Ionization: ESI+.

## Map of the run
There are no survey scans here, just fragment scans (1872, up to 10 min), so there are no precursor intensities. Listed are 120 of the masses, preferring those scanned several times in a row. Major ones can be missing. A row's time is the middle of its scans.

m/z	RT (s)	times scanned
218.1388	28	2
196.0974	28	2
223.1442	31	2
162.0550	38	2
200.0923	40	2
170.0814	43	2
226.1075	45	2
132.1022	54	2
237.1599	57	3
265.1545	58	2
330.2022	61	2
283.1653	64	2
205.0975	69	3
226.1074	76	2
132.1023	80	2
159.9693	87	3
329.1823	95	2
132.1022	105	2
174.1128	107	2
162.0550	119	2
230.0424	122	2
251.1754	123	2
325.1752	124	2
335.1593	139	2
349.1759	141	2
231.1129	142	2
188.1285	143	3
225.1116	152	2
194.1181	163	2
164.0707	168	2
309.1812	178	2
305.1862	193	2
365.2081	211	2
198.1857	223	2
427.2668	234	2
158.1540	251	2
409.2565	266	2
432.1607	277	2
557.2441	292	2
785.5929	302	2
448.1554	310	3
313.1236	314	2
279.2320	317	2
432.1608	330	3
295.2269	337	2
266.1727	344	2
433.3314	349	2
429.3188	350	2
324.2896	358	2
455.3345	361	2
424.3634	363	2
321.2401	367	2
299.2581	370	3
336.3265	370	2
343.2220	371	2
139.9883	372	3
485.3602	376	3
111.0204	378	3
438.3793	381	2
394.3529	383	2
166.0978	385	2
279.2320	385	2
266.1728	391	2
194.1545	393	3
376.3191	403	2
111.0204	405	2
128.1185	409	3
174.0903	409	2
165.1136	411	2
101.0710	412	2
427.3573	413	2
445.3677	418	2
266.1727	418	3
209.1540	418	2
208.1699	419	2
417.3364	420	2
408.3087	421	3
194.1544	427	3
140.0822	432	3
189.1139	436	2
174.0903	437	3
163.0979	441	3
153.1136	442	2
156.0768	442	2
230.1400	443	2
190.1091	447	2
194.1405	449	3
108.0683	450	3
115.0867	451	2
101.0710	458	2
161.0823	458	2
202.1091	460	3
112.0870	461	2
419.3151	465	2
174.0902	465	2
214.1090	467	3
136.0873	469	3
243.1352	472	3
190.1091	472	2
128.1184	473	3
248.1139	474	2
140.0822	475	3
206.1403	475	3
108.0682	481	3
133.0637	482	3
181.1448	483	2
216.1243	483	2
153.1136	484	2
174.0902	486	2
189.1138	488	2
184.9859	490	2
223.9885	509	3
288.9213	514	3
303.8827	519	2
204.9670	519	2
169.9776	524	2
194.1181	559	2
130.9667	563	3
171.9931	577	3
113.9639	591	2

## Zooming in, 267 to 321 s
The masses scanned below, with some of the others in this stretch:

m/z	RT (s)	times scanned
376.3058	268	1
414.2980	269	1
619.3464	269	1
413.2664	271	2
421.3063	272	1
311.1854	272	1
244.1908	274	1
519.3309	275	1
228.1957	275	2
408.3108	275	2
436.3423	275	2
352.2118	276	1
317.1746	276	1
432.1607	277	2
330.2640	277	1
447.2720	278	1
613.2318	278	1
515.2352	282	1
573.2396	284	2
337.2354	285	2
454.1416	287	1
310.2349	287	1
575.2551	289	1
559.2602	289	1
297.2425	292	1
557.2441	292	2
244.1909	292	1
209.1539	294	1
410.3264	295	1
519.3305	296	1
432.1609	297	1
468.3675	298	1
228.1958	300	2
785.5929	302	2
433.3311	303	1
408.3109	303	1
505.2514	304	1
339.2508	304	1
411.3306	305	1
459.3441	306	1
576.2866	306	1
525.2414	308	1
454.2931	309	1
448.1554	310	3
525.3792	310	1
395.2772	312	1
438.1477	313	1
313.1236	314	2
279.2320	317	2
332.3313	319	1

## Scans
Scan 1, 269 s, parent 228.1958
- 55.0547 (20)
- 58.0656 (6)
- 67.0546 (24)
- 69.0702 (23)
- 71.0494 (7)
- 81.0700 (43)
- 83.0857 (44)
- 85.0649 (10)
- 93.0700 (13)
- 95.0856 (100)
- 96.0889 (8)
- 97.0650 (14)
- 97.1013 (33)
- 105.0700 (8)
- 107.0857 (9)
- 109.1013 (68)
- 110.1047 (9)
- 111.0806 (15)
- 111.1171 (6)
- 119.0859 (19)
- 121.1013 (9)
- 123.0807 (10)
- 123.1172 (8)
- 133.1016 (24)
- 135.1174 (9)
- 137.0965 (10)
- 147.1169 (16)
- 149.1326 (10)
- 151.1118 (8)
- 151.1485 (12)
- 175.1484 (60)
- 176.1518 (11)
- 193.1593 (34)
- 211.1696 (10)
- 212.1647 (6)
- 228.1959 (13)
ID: Composition C13H26NO2+; not identified further. Estimated probability 1.00.

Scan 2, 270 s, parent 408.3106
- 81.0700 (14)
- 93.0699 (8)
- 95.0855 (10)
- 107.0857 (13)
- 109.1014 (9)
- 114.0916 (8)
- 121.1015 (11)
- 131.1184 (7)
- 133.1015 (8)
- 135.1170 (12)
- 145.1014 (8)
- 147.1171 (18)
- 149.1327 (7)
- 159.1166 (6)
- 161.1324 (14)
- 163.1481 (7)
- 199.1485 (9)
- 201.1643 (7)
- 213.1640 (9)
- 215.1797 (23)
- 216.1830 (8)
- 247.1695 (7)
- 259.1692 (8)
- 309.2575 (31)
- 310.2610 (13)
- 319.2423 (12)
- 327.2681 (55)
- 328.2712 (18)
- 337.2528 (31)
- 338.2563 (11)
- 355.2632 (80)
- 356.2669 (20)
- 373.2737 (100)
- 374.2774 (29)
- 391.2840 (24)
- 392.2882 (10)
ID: Composition C24H42NO4+; not identified further. Estimated probability 1.00. Likely class: Steroids and steroid derivatives.

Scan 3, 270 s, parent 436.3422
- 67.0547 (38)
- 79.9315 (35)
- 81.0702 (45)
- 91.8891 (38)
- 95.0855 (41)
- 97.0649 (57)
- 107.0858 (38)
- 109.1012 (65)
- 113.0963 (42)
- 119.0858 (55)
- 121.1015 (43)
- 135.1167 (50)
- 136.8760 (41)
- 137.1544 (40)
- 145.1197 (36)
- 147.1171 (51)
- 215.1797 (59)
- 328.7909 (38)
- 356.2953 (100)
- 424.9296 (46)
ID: Composition C26H46NO4+; not identified further. Estimated probability 0.97.
Structure candidates, most likely first:
  0.12 N-(3,12-Dihydroxycholan-24-yl)glycine, CC(CCCNCC(=O)O)C1CCC2C3CCC4CC(O)CCC4(C)C3CC(O)C12C as [M+H]+
  0.09 Maxacalcitol, C=C1C(=CC=C2CCCC3(C)C2CCC3C(C)OCCC(C)(C)O)CC(O)CC1O as [M+NH4]+
  0.79 none of these

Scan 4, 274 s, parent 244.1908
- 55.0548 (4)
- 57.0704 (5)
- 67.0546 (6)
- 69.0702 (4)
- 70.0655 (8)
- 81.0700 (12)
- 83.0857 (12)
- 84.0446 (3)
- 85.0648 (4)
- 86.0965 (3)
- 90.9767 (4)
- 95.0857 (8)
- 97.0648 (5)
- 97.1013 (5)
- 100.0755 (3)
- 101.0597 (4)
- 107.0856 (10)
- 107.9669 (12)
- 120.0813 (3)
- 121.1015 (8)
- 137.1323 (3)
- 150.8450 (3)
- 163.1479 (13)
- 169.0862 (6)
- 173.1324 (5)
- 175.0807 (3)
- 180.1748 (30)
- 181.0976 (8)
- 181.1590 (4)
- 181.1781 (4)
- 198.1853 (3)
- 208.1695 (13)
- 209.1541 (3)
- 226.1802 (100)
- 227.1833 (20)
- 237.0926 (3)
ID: Ion C13H26NO3+, likely [M+H]+ of C13H25NO3; structure open. Estimated probability 0.94. Likely class: Fatty Acyls.
Structure candidates for C13H25NO3 [M+H]+, most likely first:
  0.21 13-amino-13-oxotridecanoic acid, NC(=O)CCCCCCCCCCCC(=O)O (in silico)
  0.79 none of these

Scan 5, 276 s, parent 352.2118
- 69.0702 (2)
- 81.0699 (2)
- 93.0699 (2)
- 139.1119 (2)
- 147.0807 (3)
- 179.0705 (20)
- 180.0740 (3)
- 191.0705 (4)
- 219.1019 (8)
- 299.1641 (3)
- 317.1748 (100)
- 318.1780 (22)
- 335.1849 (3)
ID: Ion C19H30NO5+, likely [M+NH4]+ of C19H26O5; structure open. Estimated probability 0.98.

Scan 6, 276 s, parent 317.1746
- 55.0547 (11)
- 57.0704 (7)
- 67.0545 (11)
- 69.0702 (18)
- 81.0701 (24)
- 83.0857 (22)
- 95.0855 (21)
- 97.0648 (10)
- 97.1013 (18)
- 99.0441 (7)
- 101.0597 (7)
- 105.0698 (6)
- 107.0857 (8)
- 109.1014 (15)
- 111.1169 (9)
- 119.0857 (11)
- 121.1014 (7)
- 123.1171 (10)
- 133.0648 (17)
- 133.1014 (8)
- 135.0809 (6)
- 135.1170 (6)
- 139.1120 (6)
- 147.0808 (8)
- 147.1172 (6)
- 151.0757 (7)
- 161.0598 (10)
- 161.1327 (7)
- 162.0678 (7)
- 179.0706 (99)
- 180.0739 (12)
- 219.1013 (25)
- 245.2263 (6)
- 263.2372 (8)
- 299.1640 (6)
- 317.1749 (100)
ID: Elutes with scan 5, and together they fit one molecule, C19H26O5, as [M+NH4]+ there and [M+H-H2O]+ here. The ion is then C19H25O4+.

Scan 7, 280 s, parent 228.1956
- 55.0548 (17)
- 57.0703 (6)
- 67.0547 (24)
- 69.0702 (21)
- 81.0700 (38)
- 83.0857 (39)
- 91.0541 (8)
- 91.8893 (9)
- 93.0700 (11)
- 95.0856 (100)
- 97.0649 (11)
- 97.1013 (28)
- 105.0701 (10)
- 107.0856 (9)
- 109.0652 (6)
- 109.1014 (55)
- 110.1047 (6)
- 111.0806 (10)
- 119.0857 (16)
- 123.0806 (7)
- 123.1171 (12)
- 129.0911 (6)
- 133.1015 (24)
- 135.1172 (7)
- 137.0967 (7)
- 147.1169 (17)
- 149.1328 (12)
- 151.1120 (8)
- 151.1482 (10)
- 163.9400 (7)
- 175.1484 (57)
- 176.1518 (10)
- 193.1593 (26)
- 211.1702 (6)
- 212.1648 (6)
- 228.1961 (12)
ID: Composition C13H26NO2+; not identified further. Estimated probability 1.00.

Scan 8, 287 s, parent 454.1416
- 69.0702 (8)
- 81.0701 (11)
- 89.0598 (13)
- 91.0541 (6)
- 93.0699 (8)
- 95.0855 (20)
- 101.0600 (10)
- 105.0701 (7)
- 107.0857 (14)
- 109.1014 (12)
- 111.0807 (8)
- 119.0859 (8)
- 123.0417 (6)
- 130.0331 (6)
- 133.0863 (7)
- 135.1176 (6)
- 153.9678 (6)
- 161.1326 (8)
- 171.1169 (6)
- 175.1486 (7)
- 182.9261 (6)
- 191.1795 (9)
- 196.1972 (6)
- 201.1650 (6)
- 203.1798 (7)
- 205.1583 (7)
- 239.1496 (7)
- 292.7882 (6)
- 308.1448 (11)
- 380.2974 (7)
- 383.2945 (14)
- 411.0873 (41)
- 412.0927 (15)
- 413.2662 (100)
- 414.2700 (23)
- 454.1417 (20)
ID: Fragments with one fitting formula: 109.1014 C8H13+, 107.0857 C8H11+, 95.0855 C7H11+, 89.0598 C4H9O2+, 81.0701 C6H9+.

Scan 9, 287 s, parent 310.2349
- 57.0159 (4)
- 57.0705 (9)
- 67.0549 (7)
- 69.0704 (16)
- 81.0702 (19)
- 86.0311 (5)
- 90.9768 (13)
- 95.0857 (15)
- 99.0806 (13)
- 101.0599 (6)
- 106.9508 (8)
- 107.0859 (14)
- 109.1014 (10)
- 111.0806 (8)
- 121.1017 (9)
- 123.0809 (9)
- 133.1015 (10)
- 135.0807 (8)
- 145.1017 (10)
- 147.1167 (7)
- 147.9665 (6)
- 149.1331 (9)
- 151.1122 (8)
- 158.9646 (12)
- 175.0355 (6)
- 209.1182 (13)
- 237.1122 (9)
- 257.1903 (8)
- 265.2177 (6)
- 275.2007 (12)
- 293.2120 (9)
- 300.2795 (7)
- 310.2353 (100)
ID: Likely Lauryl diethanolamide, CCCCCCCCCCCC(=O)N(CCO)CCO or a close isomer (C16H33NO3, [M+Na]+). Another ion of the same compound would help confirm this. Estimated probability 0.73.

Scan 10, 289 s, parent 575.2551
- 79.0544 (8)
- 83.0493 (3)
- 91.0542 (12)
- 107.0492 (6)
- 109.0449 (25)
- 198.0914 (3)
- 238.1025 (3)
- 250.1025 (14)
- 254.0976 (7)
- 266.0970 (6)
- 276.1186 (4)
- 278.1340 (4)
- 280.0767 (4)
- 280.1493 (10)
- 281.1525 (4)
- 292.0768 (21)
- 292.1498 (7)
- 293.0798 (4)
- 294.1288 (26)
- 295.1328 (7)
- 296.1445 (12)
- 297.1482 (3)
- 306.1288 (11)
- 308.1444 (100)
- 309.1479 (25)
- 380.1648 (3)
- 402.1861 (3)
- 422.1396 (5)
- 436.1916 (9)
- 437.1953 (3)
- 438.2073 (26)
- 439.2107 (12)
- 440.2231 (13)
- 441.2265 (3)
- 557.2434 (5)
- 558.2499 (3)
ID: Ion C33H36FN2O6+, likely [M+H]+ of C33H35FN2O6; structure open. Estimated probability 0.96.

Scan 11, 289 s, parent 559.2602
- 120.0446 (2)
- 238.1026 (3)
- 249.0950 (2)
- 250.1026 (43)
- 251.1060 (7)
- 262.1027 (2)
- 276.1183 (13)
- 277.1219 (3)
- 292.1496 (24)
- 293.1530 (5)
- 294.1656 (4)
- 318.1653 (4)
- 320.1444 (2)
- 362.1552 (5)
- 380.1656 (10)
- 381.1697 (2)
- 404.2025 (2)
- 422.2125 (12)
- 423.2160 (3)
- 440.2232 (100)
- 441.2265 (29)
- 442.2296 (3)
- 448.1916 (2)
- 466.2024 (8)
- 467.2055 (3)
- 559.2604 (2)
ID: Ion C33H36FN2O5+, likely [M+H]+ of C33H35FN2O5; structure open. Estimated probability 1.00. Likely class: Pyrroles.

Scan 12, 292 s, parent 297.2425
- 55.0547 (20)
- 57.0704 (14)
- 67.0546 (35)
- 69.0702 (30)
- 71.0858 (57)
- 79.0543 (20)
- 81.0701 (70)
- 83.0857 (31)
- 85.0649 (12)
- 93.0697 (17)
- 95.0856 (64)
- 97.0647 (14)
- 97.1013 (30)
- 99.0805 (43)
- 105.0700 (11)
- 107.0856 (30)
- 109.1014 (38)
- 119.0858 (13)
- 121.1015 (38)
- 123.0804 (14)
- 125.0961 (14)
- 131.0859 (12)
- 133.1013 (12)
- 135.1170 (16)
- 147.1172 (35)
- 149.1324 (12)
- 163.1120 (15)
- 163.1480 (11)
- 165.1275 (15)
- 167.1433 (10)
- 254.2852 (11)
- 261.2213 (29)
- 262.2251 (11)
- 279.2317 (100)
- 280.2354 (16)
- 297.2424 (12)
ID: Composition C18H33O3+; not identified further. Estimated probability 1.00.

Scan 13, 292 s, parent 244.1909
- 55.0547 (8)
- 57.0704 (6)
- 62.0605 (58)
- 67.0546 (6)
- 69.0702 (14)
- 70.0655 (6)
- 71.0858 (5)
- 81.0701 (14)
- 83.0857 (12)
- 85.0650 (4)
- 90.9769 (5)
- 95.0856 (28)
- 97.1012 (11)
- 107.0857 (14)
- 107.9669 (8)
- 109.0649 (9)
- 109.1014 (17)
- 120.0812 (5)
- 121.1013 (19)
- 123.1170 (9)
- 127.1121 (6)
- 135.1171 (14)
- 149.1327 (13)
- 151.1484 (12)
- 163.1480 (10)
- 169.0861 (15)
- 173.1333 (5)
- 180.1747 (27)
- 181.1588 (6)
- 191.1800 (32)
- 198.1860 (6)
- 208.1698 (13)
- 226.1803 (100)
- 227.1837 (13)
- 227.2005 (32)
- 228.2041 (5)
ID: Composition C13H26NO3+; not identified further. Estimated probability 0.93.

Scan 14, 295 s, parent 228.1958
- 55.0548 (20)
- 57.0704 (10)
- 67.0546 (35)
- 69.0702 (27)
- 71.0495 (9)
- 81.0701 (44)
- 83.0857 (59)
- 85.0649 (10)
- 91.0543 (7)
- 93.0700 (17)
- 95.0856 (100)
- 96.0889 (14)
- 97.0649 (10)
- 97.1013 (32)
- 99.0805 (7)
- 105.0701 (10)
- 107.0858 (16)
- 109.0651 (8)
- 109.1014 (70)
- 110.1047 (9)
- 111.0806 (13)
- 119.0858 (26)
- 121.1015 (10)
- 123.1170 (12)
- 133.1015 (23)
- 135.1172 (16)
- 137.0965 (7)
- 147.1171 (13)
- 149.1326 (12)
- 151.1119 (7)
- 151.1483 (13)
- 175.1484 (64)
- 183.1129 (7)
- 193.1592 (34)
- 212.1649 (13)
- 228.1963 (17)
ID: Composition C13H26NO2+; not identified further. Estimated probability 1.00. Likely class: Fatty Acyls.

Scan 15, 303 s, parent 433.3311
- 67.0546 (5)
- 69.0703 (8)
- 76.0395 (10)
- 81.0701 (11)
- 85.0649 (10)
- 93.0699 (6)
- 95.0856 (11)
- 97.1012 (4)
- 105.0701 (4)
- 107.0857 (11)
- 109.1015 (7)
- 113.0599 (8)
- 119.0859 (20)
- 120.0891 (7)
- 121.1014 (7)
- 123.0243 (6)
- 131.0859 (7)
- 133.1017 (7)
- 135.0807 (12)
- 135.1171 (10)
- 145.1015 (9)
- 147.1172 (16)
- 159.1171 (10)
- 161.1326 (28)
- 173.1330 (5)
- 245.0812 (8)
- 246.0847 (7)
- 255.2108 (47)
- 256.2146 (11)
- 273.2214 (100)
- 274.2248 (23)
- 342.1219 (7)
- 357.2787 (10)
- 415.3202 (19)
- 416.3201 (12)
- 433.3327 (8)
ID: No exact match. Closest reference: Tigogenin, CC1CCC2(OC1)OC1CC3C4CCC5CC(O)CCC5(C)C4CCC3(C)C1C2C ([M+H]+ 417.3363), shifted by +15.9949 (+O). That gives C27H44O4 ([M+H]+). The formula is firmer than the structure.

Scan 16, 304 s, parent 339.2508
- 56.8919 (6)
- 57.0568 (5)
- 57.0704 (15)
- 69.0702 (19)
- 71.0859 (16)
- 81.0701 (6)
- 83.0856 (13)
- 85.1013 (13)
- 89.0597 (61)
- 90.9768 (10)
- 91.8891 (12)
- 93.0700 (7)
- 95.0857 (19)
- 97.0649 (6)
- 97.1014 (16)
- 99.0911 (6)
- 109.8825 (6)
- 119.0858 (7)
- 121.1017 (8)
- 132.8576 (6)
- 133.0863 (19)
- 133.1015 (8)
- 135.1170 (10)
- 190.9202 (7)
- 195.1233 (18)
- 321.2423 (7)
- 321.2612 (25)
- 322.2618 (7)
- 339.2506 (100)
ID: Ion C18H36NaO4+, likely [M+Na]+ of C18H36O4; structure open. Estimated probability 0.92.

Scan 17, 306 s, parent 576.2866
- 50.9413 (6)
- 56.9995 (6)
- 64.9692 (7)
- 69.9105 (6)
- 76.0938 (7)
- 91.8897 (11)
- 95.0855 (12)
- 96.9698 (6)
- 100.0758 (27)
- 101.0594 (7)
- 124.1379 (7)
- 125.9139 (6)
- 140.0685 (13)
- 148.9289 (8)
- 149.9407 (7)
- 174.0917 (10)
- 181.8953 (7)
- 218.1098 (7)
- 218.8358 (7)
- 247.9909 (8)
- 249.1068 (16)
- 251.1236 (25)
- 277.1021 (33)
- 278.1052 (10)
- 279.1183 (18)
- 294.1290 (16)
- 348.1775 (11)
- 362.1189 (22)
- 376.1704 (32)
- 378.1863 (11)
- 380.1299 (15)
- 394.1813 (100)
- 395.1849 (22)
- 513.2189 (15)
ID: Ion C33H39FN3O5+, likely [M+NH4]+ of C33H35FN2O5; structure open. This scan alone may not settle the call. Estimated probability 0.72.

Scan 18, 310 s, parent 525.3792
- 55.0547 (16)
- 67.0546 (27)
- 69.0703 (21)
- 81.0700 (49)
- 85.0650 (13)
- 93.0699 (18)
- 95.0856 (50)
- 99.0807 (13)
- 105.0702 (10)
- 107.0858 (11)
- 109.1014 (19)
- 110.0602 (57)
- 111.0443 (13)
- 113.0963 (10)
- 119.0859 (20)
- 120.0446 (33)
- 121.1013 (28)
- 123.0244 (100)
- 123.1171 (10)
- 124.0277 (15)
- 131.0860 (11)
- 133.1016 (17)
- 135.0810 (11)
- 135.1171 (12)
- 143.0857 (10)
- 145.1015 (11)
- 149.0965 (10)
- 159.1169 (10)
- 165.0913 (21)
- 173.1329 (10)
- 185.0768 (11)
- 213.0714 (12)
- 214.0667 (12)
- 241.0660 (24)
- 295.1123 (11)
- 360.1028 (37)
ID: Fragments with one fitting formula: 121.1013 C9H13+, 110.0602 C6H8NO+, 95.0856 C7H11+, 81.0700 C6H9+, 67.0546 C5H7+.

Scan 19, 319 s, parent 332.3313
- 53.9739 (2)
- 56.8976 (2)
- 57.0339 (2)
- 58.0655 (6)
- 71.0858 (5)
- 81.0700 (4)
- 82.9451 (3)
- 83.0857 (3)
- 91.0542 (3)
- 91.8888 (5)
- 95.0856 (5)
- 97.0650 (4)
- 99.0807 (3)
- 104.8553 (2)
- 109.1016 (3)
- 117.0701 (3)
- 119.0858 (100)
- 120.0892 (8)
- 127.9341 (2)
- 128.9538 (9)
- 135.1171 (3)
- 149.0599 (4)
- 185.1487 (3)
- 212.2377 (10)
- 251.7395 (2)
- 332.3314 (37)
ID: [M]+ of C23H42N; a weak lead is dodecyl-[(4-ethylphenyl)methyl]-dimethylazanium, CCCCCCCCCCCC[N+](C)(C)Cc1ccc(CC)cc1 or something close to it. Estimated probability 0.69.

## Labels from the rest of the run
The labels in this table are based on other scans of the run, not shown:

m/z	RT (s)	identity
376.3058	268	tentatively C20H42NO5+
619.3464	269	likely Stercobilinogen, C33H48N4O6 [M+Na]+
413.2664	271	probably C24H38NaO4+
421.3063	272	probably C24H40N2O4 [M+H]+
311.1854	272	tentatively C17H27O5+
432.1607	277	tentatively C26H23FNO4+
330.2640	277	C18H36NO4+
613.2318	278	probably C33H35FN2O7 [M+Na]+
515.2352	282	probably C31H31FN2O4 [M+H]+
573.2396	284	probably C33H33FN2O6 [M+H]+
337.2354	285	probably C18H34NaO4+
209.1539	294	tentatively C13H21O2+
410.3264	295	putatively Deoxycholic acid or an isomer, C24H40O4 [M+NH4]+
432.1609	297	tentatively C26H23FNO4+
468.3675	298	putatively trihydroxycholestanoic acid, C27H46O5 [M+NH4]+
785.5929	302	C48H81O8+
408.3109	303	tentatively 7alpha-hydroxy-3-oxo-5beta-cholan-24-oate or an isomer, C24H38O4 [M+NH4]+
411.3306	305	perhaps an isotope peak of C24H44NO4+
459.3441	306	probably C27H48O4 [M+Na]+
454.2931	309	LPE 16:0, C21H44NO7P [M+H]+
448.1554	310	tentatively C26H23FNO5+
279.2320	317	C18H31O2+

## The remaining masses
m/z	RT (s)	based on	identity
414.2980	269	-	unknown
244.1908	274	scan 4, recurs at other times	probably C13H25NO3 [M+H]+ (perhaps background, or a peak's tail)
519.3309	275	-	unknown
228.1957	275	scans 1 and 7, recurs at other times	C13H26NO2+ (perhaps background, or a peak's tail)
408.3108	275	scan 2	C24H42NO4+
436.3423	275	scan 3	C26H46NO4+
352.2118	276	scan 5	probably C19H26O5 [M+NH4]+
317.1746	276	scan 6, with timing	probably [M+H-H2O]+ of the molecule that gives 352.2118 (C19H26O5)
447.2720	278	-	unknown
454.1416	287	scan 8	unknown
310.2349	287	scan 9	likely Lauryl diethanolamide or an isomer, C16H33NO3 [M+Na]+, usually a lab contaminant
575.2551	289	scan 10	probably C33H35FN2O6 [M+H]+
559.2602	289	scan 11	probably C33H35FN2O5 [M+H]+
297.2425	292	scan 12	C18H33O3+
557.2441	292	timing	probably [M+H-H2O]+ of the molecule that gives 575.2551 (C33H35FN2O6)
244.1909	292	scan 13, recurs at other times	C13H26NO3+ (perhaps background, or a peak's tail)
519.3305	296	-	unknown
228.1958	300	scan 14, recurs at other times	C13H26NO2+ (perhaps background, or a peak's tail)
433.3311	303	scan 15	probably C27H44O4 [M+H]+
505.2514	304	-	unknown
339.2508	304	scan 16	probably C18H36O4 [M+Na]+
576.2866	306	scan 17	probably C33H35FN2O5 [M+NH4]+
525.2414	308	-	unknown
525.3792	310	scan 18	unknown
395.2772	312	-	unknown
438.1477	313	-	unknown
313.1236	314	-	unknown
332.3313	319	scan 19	tentatively dodecyl-[(4-ethylphenyl)methyl]-dimethylazanium or an isomer, C23H42N [M]+, usually a lab contaminant

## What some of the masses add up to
- At 276 s, 2 masses probably come from one molecule, C19H26O5: 352.2118 [M+NH4]+ and 317.1746 [M+H-H2O]+.
- At 289 s, 2 masses probably come from one molecule, C33H35FN2O6: 575.2551 [M+H]+ and 557.2441 [M+H-H2O]+.